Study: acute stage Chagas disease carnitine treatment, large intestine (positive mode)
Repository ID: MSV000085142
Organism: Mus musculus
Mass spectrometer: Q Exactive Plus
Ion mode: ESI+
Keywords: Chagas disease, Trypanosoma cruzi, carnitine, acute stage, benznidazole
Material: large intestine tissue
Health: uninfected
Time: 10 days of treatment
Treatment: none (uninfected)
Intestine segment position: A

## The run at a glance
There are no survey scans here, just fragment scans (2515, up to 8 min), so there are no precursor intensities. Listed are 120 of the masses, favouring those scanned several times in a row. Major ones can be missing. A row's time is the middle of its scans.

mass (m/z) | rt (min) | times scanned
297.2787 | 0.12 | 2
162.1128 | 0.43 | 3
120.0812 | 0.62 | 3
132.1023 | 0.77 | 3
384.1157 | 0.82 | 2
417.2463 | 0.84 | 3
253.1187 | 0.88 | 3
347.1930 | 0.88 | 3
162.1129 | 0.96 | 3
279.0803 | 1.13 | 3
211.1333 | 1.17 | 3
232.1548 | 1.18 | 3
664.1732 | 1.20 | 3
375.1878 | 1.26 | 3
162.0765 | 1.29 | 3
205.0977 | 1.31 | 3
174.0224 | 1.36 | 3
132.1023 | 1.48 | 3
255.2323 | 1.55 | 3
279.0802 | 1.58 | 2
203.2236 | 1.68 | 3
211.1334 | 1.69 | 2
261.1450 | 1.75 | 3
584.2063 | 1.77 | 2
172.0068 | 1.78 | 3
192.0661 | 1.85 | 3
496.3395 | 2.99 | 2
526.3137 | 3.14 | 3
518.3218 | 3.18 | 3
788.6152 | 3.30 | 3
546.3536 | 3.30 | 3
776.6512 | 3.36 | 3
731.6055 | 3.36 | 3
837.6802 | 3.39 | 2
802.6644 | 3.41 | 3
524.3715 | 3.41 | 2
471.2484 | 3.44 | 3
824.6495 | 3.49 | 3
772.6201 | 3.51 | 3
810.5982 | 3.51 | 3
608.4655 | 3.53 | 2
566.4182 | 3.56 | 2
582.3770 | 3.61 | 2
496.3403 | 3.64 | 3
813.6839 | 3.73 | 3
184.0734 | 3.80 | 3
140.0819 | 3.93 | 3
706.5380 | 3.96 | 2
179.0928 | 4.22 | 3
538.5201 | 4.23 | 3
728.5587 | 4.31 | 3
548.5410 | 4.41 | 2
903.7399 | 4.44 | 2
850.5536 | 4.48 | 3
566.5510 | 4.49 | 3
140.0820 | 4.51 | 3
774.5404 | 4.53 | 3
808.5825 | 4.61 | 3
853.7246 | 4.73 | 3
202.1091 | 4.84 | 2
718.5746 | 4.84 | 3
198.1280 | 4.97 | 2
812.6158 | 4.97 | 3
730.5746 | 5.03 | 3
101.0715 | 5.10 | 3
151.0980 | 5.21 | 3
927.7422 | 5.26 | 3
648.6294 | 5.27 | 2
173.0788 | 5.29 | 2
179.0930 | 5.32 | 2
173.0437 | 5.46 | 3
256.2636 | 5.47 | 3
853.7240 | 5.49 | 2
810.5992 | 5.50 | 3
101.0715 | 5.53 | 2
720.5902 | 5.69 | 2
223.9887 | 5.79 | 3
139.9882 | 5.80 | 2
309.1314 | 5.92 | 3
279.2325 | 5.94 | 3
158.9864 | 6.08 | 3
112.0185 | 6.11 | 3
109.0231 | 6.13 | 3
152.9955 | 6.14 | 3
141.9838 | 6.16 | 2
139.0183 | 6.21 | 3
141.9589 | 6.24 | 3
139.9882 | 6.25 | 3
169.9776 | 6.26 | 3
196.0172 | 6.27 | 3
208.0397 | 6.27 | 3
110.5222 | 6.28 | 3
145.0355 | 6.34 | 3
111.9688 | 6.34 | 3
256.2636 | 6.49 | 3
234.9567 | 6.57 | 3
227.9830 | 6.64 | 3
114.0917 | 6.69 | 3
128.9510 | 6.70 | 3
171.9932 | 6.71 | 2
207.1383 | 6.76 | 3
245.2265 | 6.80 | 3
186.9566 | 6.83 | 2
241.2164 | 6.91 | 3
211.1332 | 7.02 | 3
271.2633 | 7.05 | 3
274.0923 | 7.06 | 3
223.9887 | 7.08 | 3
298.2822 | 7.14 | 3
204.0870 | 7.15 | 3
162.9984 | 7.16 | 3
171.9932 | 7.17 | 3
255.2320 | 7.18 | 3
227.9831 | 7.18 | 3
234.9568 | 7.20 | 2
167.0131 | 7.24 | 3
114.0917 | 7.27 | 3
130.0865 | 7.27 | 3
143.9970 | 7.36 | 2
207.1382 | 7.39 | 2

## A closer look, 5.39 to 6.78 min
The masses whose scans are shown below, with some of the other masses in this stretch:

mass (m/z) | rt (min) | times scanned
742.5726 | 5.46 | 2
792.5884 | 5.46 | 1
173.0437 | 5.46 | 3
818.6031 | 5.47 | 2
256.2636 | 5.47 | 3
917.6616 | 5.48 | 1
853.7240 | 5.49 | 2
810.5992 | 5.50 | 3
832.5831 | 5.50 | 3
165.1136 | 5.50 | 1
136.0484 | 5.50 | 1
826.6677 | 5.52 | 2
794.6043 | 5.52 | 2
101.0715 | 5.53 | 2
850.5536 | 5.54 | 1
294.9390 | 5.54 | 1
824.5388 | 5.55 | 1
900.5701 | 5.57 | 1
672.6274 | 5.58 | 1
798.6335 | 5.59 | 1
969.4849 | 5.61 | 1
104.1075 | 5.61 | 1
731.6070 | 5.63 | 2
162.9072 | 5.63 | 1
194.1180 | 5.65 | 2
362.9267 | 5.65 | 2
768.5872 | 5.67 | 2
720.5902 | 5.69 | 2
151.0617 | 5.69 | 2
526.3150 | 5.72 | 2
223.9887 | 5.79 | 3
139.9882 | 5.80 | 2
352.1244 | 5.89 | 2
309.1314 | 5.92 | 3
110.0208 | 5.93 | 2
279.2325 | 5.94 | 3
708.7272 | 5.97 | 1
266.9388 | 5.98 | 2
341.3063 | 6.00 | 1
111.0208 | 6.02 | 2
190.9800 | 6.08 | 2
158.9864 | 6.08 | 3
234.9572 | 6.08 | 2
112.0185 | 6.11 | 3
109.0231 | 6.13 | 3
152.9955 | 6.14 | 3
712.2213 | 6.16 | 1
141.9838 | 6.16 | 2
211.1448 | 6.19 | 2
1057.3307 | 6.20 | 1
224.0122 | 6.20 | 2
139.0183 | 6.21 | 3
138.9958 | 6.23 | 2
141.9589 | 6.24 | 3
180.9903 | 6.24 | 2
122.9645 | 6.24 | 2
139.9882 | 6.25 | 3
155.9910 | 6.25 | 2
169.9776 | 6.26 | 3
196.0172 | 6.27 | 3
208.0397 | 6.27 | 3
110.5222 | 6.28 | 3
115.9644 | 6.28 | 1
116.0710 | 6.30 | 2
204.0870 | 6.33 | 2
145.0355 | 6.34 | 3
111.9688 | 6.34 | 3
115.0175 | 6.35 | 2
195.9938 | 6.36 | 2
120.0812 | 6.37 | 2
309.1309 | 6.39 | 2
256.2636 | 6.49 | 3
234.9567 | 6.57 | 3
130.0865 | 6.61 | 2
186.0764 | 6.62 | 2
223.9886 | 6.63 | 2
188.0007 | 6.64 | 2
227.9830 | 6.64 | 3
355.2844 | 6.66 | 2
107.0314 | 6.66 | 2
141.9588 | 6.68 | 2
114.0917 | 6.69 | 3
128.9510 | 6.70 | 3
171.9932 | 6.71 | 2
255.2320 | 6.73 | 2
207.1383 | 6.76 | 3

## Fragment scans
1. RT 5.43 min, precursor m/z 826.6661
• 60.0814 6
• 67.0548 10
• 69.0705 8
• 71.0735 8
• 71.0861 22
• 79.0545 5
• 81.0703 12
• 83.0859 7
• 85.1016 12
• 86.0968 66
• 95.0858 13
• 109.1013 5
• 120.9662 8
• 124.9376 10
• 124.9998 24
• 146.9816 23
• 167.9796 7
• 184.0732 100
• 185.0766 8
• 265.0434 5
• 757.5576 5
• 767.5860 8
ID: By mass alone: 109.1013 C8H13+, 95.0858 C7H11+, 86.0968 C5H12N+, 85.1016 C6H13+, 83.0859 C6H11+, 81.0703 C6H9+, 71.0861 C5H11+, 69.0705 C5H9+, 67.0548 C5H7+, 60.0814 C3H10N+. No formula scored well. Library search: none.

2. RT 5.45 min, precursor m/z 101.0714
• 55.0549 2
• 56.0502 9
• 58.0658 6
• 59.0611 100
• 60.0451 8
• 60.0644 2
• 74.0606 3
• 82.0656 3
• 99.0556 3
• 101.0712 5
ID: Likely formula C4H8N2O ([M+H]+, ion C4H9N2O+).
Peak assignments: m/z 56.0502 C3H6N+ (CH3NO lost) | m/z 58.0658 C3H8N+ (HNCO lost) | m/z 59.0611 C2H7N2+ (C2H2O lost) | m/z 60.0451 C2H6NO+ (C2H3N lost) | m/z 101.0712 C4H9N2O+ (precursor)

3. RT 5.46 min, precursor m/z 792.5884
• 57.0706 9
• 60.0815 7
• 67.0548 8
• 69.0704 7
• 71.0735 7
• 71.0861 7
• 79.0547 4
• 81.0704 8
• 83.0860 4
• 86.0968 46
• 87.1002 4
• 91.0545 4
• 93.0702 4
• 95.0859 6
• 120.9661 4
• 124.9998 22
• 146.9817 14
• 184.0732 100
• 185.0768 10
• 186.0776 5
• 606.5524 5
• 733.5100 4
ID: Likely the lipid PC O-38:6 (C46H82NO7P, [M+H]+).
Peak assignments: m/z 57.0706 C4H9+ | m/z 60.0815 C3H10N+ | m/z 67.0548 C5H7+ | m/z 69.0704 C5H9+ | m/z 71.0861 C5H11+ | m/z 81.0704 C6H9+ | m/z 83.0860 C6H11+ | m/z 86.0968 C5H12N+ | m/z 95.0859 C7H11+ | m/z 124.9998 C2H6O4P+ | m/z 184.0732 C5H15NO4P+

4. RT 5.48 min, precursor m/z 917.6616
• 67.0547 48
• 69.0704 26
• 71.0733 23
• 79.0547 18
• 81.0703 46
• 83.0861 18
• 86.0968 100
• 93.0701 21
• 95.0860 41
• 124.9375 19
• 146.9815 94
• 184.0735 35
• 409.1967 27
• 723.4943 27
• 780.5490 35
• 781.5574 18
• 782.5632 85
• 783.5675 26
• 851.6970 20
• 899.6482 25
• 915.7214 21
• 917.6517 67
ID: By mass alone: 95.0860 C7H11+, 93.0701 C7H9+, 86.0968 C5H12N+, 83.0861 C6H11+, 81.0703 C6H9+, 79.0547 C6H7+, 69.0704 C5H9+, 67.0547 C5H7+. No formula scored well. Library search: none.

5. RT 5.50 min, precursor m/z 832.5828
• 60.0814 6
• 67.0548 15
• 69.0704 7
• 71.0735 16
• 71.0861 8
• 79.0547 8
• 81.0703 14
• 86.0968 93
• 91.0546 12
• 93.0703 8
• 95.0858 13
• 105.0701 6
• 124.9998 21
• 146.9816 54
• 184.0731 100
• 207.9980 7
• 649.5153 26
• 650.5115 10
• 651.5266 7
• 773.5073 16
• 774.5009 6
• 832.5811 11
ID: Ion formula probably C46H84NNaO8P+. Likely class: Glycerophospholipids.
Peak assignments: m/z 60.0814 C3H10N+ | m/z 67.0548 C5H7+ | m/z 69.0704 C5H9+ | m/z 71.0861 C5H11+ | m/z 79.0547 C6H7+ | m/z 81.0703 C6H9+ | m/z 86.0968 C5H12N+ | m/z 91.0546 C7H7+ | m/z 93.0703 C7H9+ | m/z 95.0858 C7H11+ | m/z 105.0701 C8H9+ | m/z 146.9816 C2H5NaO4P+ | m/z 207.9980 C3H8NNaO6P+ | m/z 773.5073 C43H75NaO8P+ (C3H9N lost) | m/z 832.5811 C46H84NNaO8P+ (precursor)

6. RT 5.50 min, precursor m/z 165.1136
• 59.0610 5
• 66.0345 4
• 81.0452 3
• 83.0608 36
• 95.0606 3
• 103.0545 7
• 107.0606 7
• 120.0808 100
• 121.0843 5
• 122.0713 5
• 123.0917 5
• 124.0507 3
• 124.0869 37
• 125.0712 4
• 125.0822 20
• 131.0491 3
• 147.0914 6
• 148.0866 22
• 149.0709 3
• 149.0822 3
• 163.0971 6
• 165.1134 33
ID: Ion formula C8H13N4+; adduct and structure open.
Peak assignments: m/z 59.0610 C2H7N2+ | m/z 66.0345 C4H4N+ (C4H9N3 lost) | m/z 83.0608 C4H7N2+ (C4H6N2 lost) | m/z 107.0606 C6H7N2+ (C2H6N2 lost) | m/z 122.0713 C6H8N3+ (C2H5N lost) | m/z 123.0917 C7H11N2+ (CH2N2 lost) | m/z 124.0869 C6H10N3+ (C2H3N lost) | m/z 125.0822 C5H9N4+ (C3H4 lost) | m/z 148.0866 C8H10N3+ (NH3 lost) | m/z 165.1134 C8H13N4+ (precursor)

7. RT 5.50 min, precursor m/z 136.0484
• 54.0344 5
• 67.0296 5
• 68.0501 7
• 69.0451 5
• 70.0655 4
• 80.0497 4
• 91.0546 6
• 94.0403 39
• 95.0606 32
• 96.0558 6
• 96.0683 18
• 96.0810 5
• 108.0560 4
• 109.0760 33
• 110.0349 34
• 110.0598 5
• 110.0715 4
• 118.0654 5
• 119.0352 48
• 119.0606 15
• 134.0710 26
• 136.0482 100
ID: Ion formula C4H7N3NaO+; adduct and structure open. This ion alone may not settle the call.

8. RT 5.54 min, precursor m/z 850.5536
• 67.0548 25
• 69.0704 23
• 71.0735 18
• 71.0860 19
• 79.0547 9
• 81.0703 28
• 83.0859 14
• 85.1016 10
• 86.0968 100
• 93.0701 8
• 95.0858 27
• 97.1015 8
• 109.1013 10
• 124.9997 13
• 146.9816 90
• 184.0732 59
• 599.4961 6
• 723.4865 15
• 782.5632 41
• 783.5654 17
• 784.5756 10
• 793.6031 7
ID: By mass alone: 109.1013 C8H13+, 97.1015 C7H13+, 95.0858 C7H11+, 93.0701 C7H9+, 86.0968 C5H12N+, 85.1016 C6H13+, 83.0859 C6H11+, 81.0703 C6H9+, 79.0547 C6H7+, 71.0860 C5H11+, 69.0704 C5H9+, 67.0548 C5H7+. No formula scored well. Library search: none.

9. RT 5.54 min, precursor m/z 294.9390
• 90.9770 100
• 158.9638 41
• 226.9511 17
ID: Reads as salt cluster ion.

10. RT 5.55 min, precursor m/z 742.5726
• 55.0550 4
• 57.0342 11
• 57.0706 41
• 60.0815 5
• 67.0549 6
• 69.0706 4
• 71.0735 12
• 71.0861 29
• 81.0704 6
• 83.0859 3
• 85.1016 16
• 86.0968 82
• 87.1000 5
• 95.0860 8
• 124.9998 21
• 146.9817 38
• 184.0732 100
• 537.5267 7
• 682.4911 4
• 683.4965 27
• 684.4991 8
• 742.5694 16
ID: Ion formula probably C40H82NNaO7P+.
Peak assignments: m/z 55.0550 C4H7+ | m/z 57.0342 C3H5O+ | m/z 57.0706 C4H9+ | m/z 60.0815 C3H10N+ | m/z 67.0549 C5H7+ | m/z 69.0706 C5H9+ | m/z 71.0861 C5H11+ | m/z 81.0704 C6H9+ | m/z 85.1016 C6H13+ | m/z 86.0968 C5H12N+ | m/z 95.0860 C7H11+ | m/z 146.9817 C2H5NaO4P+ | m/z 537.5267 C35H69O3+ | m/z 683.4965 C37H73NaO7P+ (C3H9N lost) | m/z 742.5694 C40H82NNaO7P+ (precursor)

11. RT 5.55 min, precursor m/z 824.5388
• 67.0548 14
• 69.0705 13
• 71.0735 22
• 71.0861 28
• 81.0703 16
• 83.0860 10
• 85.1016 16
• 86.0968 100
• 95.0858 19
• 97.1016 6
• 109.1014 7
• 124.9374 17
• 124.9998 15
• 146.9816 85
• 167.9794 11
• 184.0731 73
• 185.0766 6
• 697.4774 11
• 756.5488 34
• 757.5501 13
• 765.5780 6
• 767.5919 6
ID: Ion formula probably C43H80NNaO10P+. This ion alone may not settle the call.
Peak assignments: m/z 67.0548 C5H7+ | m/z 69.0705 C5H9+ | m/z 71.0861 C5H11+ | m/z 81.0703 C6H9+ | m/z 83.0860 C6H11+ | m/z 85.1016 C6H13+ | m/z 86.0968 C5H12N+ | m/z 95.0858 C7H11+ | m/z 97.1016 C7H13+ | m/z 109.1014 C8H13+ | m/z 146.9816 C2H5NaO4P+ | m/z 697.4774 C37H71NaO8P+

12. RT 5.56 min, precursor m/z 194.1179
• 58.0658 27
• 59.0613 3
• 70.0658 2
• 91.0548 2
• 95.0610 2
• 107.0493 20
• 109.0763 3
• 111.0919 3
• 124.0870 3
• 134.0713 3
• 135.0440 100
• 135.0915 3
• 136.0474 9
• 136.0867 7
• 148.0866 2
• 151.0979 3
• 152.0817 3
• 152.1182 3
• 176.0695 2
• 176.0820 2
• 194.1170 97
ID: Likely formula C11H15NO2 ([M+H]+, ion C11H16NO2+). A better scan would help confirm this.
Peak assignments: m/z 58.0658 C3H8N+ | m/z 107.0493 C7H7O+ (C4H9NO lost) | m/z 135.0440 C8H7O2+ (C3H9N lost) | m/z 194.1170 C11H16NO2+ (precursor)

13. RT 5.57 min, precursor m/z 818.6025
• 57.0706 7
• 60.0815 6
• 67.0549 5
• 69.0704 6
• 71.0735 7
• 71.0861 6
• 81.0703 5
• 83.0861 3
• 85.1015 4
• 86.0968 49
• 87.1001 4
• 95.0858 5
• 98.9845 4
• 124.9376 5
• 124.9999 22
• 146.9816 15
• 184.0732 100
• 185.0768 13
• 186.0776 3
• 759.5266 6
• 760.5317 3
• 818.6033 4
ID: Likely formula C48H84NO7P ([M+H]+, ion C48H85NO7P+). Likely class: Glycerophospholipids.
Peak assignments: m/z 57.0706 C4H9+ | m/z 60.0815 C3H10N+ | m/z 67.0549 C5H7+ | m/z 69.0704 C5H9+ | m/z 71.0861 C5H11+ | m/z 81.0703 C6H9+ | m/z 86.0968 C5H12N+ | m/z 95.0858 C7H11+ | m/z 124.9999 C2H6O4P+ | m/z 184.0732 C5H15NO4P+ | m/z 818.6033 C48H85NO7P+ (precursor)

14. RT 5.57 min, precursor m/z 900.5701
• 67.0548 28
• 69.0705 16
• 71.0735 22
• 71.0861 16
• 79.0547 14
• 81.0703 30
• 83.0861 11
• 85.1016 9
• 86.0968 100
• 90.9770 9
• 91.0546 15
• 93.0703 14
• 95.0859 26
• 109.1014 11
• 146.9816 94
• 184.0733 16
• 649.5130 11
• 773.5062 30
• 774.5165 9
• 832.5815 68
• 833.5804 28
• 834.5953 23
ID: By mass alone: 109.1014 C8H13+, 95.0859 C7H11+, 93.0703 C7H9+, 91.0546 C7H7+, 86.0968 C5H12N+, 85.1016 C6H13+, 83.0861 C6H11+, 81.0703 C6H9+, 79.0547 C6H7+, 71.0861 C5H11+, 69.0705 C5H9+, 67.0548 C5H7+. No formula scored well. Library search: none.

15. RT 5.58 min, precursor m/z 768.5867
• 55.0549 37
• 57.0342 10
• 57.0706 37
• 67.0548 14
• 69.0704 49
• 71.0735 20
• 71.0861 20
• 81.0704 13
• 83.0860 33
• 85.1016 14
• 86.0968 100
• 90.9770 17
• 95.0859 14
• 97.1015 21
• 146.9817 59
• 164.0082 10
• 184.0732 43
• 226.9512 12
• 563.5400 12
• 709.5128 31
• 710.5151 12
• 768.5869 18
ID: Ion formula probably C42H84NNaO7P+. A better scan would help confirm this.
Peak assignments: m/z 55.0549 C4H7+ | m/z 57.0342 C3H5O+ | m/z 57.0706 C4H9+ | m/z 67.0548 C5H7+ | m/z 69.0704 C5H9+ | m/z 71.0861 C5H11+ | m/z 81.0704 C6H9+ | m/z 83.0860 C6H11+ | m/z 85.1016 C6H13+ | m/z 86.0968 C5H12N+ | m/z 95.0859 C7H11+ | m/z 97.1015 C7H13+ | m/z 146.9817 C2H5NaO4P+ | m/z 164.0082 C2H8NNaO4P+ | m/z 709.5128 C39H75NaO7P+ (C3H9N lost) | m/z 768.5869 C42H84NNaO7P+ (precursor)

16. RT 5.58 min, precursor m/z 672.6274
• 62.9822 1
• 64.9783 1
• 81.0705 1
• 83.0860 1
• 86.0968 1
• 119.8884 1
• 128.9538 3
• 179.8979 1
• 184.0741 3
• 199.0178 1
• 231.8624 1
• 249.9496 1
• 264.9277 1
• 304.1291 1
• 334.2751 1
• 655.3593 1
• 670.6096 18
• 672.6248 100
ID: Reads as inorganic or metal-containing ion.

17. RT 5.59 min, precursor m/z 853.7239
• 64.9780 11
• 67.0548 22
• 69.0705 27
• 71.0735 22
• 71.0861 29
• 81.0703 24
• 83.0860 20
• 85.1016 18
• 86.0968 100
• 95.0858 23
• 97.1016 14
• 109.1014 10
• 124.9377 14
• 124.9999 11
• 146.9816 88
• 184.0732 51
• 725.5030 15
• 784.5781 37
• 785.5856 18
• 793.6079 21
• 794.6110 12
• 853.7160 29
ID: By mass alone: 109.1014 C8H13+, 97.1016 C7H13+, 95.0858 C7H11+, 86.0968 C5H12N+, 85.1016 C6H13+, 83.0860 C6H11+, 81.0703 C6H9+, 71.0861 C5H11+, 69.0705 C5H9+, 67.0548 C5H7+. No formula scored well. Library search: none.

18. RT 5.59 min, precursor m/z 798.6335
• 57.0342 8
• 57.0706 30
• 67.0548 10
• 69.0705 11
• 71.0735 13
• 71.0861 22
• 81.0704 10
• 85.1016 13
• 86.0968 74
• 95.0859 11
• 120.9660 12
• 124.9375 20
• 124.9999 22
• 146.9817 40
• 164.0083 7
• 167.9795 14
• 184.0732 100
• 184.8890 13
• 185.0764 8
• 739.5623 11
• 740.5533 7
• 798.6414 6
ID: Likely the lipid PC O-38:3 (C46H88NO7P, [M+H]+). A better scan would help confirm this.
Peak assignments: m/z 57.0342 C3H5O+ | m/z 57.0706 C4H9+ | m/z 67.0548 C5H7+ | m/z 69.0705 C5H9+ | m/z 71.0861 C5H11+ | m/z 81.0704 C6H9+ | m/z 85.1016 C6H13+ | m/z 86.0968 C5H12N+ | m/z 95.0859 C7H11+ | m/z 124.9999 C2H6O4P+ | m/z 184.0732 C5H15NO4P+ | m/z 739.5623 C43H80O7P+ (C3H9N lost) | m/z 798.6414 C46H89NO7P+ (precursor)

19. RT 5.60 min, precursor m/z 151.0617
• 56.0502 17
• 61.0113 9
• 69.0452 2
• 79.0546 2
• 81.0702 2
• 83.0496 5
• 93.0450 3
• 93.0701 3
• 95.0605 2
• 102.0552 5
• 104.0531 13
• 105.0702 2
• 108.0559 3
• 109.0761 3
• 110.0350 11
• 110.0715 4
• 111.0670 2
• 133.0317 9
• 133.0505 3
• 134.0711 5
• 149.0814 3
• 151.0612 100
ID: Ion formula C6H7N4O+; adduct and structure open.

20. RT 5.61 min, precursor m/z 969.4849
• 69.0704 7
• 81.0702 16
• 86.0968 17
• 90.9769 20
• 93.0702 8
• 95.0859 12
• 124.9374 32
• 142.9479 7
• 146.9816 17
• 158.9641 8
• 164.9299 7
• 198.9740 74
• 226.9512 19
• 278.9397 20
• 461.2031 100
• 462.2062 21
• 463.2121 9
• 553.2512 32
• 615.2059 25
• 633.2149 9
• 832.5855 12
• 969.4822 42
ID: By mass alone: 95.0859 C7H11+, 93.0702 C7H9+, 86.0968 C5H12N+, 81.0702 C6H9+, 69.0704 C5H9+. No formula scored well. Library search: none.

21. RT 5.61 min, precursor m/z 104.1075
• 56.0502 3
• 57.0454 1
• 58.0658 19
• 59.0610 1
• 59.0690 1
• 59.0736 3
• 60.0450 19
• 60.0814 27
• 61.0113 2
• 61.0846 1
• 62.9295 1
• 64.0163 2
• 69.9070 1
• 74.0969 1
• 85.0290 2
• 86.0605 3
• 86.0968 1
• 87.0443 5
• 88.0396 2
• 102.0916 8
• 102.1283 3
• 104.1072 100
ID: Ion formula probably C5H14NO+. Possibly formed in the source.
Peak assignments: m/z 56.0502 C3H6N+ | m/z 58.0658 C3H8N+ (C2H6O lost) | m/z 60.0450 C2H6NO+ (C3H8 lost) | m/z 60.0814 C3H10N+ (C2H4O lost) | m/z 86.0968 C5H12N+ (H2O lost) | m/z 104.1072 C5H14NO+ (precursor)

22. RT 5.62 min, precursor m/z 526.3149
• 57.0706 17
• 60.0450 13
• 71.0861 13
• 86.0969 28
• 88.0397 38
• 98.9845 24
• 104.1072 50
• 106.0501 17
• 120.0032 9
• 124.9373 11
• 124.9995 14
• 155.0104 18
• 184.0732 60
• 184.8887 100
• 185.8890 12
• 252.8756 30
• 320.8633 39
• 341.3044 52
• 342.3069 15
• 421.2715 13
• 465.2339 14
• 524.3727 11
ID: Ion formula C24H49NO9P+; adduct and structure open. Likely class: Glycerophospholipids.
Peak assignments: m/z 57.0706 C4H9+ | m/z 60.0450 C2H6NO+ | m/z 71.0861 C5H11+ | m/z 86.0969 C5H12N+ | m/z 88.0397 C3H6NO2+ | m/z 98.9845 H4O4P+ | m/z 104.1072 C5H14NO+ | m/z 106.0501 C3H8NO3+ | m/z 124.9995 C2H6O4P+ | m/z 155.0104 C3H8O5P+ | m/z 184.0732 C5H15NO4P+ | m/z 341.3044 C21H41O3+ | m/z 421.2715 C21H42O6P+

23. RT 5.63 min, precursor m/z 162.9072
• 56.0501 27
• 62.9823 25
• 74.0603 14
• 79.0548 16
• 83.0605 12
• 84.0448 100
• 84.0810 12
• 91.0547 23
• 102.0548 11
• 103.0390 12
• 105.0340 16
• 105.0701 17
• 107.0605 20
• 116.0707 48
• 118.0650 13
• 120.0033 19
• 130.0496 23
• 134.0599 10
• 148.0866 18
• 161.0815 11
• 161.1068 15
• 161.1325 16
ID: No formula scored well. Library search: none.

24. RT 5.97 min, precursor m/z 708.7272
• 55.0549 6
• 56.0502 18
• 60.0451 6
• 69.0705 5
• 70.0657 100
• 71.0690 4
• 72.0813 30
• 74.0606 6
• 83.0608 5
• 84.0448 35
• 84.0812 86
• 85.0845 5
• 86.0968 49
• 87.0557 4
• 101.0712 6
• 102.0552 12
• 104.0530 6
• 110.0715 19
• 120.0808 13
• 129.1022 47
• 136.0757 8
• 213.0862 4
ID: By mass alone: 120.0808 C8H10N+, 102.0552 C4H8NO2+, 101.0712 C4H9N2O+, 86.0968 C5H12N+, 84.0812 C5H10N+, 84.0448 C4H6NO+, 74.0606 C3H8NO+, 72.0813 C4H10N+, 70.0657 C4H8N+, 60.0451 C2H6NO+, 56.0502 C3H6N+, 55.0549 C4H7+. Often a marker: 86.0968 (leucine or isoleucine immonium), 84.0812 (lysine or pipecolate immonium), 84.0448 (glutamate or glutamine fragment); isomers are possible. Ranked ion formulas (unconfirmed): C46H94NO3+, score 0.41. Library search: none.

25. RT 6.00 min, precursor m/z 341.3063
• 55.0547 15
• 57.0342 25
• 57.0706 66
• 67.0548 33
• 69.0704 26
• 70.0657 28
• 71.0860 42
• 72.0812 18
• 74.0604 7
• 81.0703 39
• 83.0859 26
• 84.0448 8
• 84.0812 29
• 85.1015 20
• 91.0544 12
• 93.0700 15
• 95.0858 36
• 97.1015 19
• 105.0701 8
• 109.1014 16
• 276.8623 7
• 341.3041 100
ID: By mass alone: 109.1014 C8H13+, 105.0701 C8H9+, 97.1015 C7H13+, 95.0858 C7H11+, 93.0700 C7H9+, 91.0544 C7H7+, 85.1015 C6H13+, 84.0812 C5H10N+, 84.0448 C4H6NO+, 83.0859 C6H11+, 81.0703 C6H9+, 74.0604 C3H8NO+, 72.0812 C4H10N+, 71.0860 C5H11+, 70.0657 C4H8N+, 69.0704 C5H9+, 67.0548 C5H7+, 57.0706 C4H9+, 57.0342 C3H5O+, 55.0547 C4H7+. Often a marker: 91.0544 (benzyl or tropylium), 84.0812 (lysine or pipecolate immonium), 70.0657 (proline immonium); isomers are possible. No formula scored well. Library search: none.

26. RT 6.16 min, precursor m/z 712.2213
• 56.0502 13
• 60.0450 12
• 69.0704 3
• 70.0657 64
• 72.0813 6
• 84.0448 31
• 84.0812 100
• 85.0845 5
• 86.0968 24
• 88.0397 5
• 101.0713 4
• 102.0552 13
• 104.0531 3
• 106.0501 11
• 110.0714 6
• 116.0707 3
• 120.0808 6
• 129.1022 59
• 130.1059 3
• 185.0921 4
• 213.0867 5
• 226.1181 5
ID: By mass alone: 120.0808 C8H10N+, 106.0501 C3H8NO3+, 102.0552 C4H8NO2+, 86.0968 C5H12N+, 84.0812 C5H10N+, 84.0448 C4H6NO+, 72.0813 C4H10N+, 70.0657 C4H8N+, 60.0450 C2H6NO+, 56.0502 C3H6N+. Often a marker: 86.0968 (leucine or isoleucine immonium), 84.0812 (lysine or pipecolate immonium), 84.0448 (glutamate or glutamine fragment); isomers are possible. Ranked ion formulas (unconfirmed): C30H38N3O17+, score 0.12. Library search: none.

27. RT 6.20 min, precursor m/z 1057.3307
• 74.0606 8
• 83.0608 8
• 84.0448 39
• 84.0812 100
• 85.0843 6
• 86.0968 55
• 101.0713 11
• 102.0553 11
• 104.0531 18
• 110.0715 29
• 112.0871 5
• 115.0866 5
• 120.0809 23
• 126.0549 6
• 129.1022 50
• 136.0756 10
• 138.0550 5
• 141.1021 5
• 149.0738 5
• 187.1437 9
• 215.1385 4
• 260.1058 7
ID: By mass alone: 120.0809 C8H10N+, 102.0553 C4H8NO2+, 101.0713 C4H9N2O+, 86.0968 C5H12N+, 84.0812 C5H10N+, 84.0448 C4H6NO+, 83.0608 C4H7N2+, 74.0606 C3H8NO+. Often a marker: 120.0809 (phenylalanine immonium), 86.0968 (leucine or isoleucine immonium), 84.0812 (lysine or pipecolate immonium); isomers are possible. No formula scored well. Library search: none.

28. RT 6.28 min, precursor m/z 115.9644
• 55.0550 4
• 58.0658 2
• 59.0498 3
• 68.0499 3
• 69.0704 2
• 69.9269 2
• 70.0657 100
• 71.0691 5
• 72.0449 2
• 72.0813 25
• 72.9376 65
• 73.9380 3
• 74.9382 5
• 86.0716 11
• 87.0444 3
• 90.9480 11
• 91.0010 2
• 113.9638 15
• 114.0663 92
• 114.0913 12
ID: No formula scored well. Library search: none.

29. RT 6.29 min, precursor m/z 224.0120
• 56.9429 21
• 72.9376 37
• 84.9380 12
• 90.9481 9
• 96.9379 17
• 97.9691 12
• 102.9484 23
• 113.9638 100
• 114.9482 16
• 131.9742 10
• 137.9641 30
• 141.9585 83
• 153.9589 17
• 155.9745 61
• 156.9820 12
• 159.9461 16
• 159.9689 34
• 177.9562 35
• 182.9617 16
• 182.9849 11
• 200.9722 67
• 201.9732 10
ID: Reads as inorganic or metal-containing ion.

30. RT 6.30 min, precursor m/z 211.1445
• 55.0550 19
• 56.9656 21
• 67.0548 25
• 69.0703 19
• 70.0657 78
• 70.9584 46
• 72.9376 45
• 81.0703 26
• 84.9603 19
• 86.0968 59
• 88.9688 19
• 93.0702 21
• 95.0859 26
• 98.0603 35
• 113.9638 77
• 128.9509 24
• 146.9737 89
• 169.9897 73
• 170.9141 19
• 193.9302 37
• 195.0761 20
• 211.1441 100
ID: Likely formula C11H18N2O2 ([M+H]+, ion C11H19N2O2+).

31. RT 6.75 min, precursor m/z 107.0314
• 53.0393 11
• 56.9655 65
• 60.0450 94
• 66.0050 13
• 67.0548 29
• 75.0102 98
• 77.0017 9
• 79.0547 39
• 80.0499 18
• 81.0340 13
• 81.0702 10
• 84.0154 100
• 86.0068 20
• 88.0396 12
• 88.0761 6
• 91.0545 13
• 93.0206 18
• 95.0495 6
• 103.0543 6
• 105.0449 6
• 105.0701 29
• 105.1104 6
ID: No formula scored well. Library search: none.

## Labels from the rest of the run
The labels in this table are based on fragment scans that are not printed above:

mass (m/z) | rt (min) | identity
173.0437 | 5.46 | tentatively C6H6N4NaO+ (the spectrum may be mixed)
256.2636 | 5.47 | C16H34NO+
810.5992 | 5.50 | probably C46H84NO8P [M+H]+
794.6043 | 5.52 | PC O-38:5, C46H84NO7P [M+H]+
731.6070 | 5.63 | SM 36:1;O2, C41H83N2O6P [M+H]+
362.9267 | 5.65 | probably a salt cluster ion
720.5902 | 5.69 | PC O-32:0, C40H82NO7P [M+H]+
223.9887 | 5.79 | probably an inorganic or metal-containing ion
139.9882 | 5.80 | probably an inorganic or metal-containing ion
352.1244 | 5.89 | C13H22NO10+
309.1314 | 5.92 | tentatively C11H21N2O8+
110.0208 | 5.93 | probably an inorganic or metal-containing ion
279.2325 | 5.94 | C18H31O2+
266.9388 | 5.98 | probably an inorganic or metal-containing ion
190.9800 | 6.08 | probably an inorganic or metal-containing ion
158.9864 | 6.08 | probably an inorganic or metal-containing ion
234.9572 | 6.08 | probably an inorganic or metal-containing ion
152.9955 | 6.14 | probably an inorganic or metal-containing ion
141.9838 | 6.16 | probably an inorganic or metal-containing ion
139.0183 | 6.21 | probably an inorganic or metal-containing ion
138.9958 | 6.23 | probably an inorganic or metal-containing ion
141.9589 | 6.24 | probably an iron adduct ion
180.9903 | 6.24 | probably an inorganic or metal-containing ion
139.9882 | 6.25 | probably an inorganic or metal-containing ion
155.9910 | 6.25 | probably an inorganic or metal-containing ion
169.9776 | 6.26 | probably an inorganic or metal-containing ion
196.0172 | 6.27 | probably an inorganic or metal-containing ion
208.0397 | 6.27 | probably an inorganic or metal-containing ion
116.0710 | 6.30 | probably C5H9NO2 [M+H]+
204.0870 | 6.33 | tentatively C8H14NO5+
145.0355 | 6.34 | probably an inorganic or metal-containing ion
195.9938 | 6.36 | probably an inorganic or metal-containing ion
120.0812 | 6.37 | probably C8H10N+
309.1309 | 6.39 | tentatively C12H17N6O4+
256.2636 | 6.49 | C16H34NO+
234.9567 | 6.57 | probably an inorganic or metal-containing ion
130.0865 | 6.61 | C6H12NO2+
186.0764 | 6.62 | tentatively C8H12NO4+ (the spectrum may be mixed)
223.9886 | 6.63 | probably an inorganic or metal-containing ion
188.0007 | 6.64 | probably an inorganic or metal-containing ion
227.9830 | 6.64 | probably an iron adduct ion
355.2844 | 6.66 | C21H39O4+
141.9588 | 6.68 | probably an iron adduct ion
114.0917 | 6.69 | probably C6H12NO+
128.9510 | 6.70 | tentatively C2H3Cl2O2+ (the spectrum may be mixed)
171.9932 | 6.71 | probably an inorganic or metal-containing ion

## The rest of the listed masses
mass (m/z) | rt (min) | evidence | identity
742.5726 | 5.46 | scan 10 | tentatively C40H82NNaO7P+
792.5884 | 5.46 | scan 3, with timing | likely PC O-38:6, C46H82NO7P [M+H]+, though it may just be [M+H-H2O]+ of the molecule that gives 810.5992 (C46H84NO8P)
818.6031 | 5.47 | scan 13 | probably C48H84NO7P [M+H]+
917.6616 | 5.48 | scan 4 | unknown
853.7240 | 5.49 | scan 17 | unknown
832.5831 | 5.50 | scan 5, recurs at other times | tentatively C46H84NNaO8P+ (perhaps background, or a peak's tail)
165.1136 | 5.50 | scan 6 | C8H13N4+
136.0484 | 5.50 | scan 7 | probably C4H7N3NaO+
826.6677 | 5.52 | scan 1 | unknown
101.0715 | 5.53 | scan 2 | probably C4H8N2O [M+H]+
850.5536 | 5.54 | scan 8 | unknown
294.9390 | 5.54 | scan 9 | probably a salt cluster ion
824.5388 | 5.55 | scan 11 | tentatively C43H80NNaO10P+
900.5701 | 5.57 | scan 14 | unknown
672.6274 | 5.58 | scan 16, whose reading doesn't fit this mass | unknown
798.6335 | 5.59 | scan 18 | likely PC O-38:3, C46H88NO7P [M+H]+
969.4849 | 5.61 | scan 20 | unknown
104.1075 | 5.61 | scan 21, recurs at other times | tentatively C5H14NO+ (perhaps background, or a peak's tail)
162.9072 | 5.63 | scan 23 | unknown
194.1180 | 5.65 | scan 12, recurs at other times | probably C11H15NO2 [M+H]+ (perhaps background, or a peak's tail)
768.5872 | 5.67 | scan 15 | tentatively C42H84NNaO7P+
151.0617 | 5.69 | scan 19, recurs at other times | probably C6H7N4O+ (perhaps background, or a peak's tail)
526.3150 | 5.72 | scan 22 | C24H49NO9P+
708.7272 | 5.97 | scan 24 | unknown
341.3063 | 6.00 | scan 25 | unknown
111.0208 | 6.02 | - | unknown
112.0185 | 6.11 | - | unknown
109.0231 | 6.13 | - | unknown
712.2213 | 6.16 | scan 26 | unknown
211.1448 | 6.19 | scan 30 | probably C11H18N2O2 [M+H]+
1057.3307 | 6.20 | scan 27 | unknown
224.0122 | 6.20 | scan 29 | probably an inorganic or metal-containing ion
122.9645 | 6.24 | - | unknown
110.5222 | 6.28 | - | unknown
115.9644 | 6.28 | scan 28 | unknown
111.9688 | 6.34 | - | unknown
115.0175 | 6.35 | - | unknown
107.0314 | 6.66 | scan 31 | unknown
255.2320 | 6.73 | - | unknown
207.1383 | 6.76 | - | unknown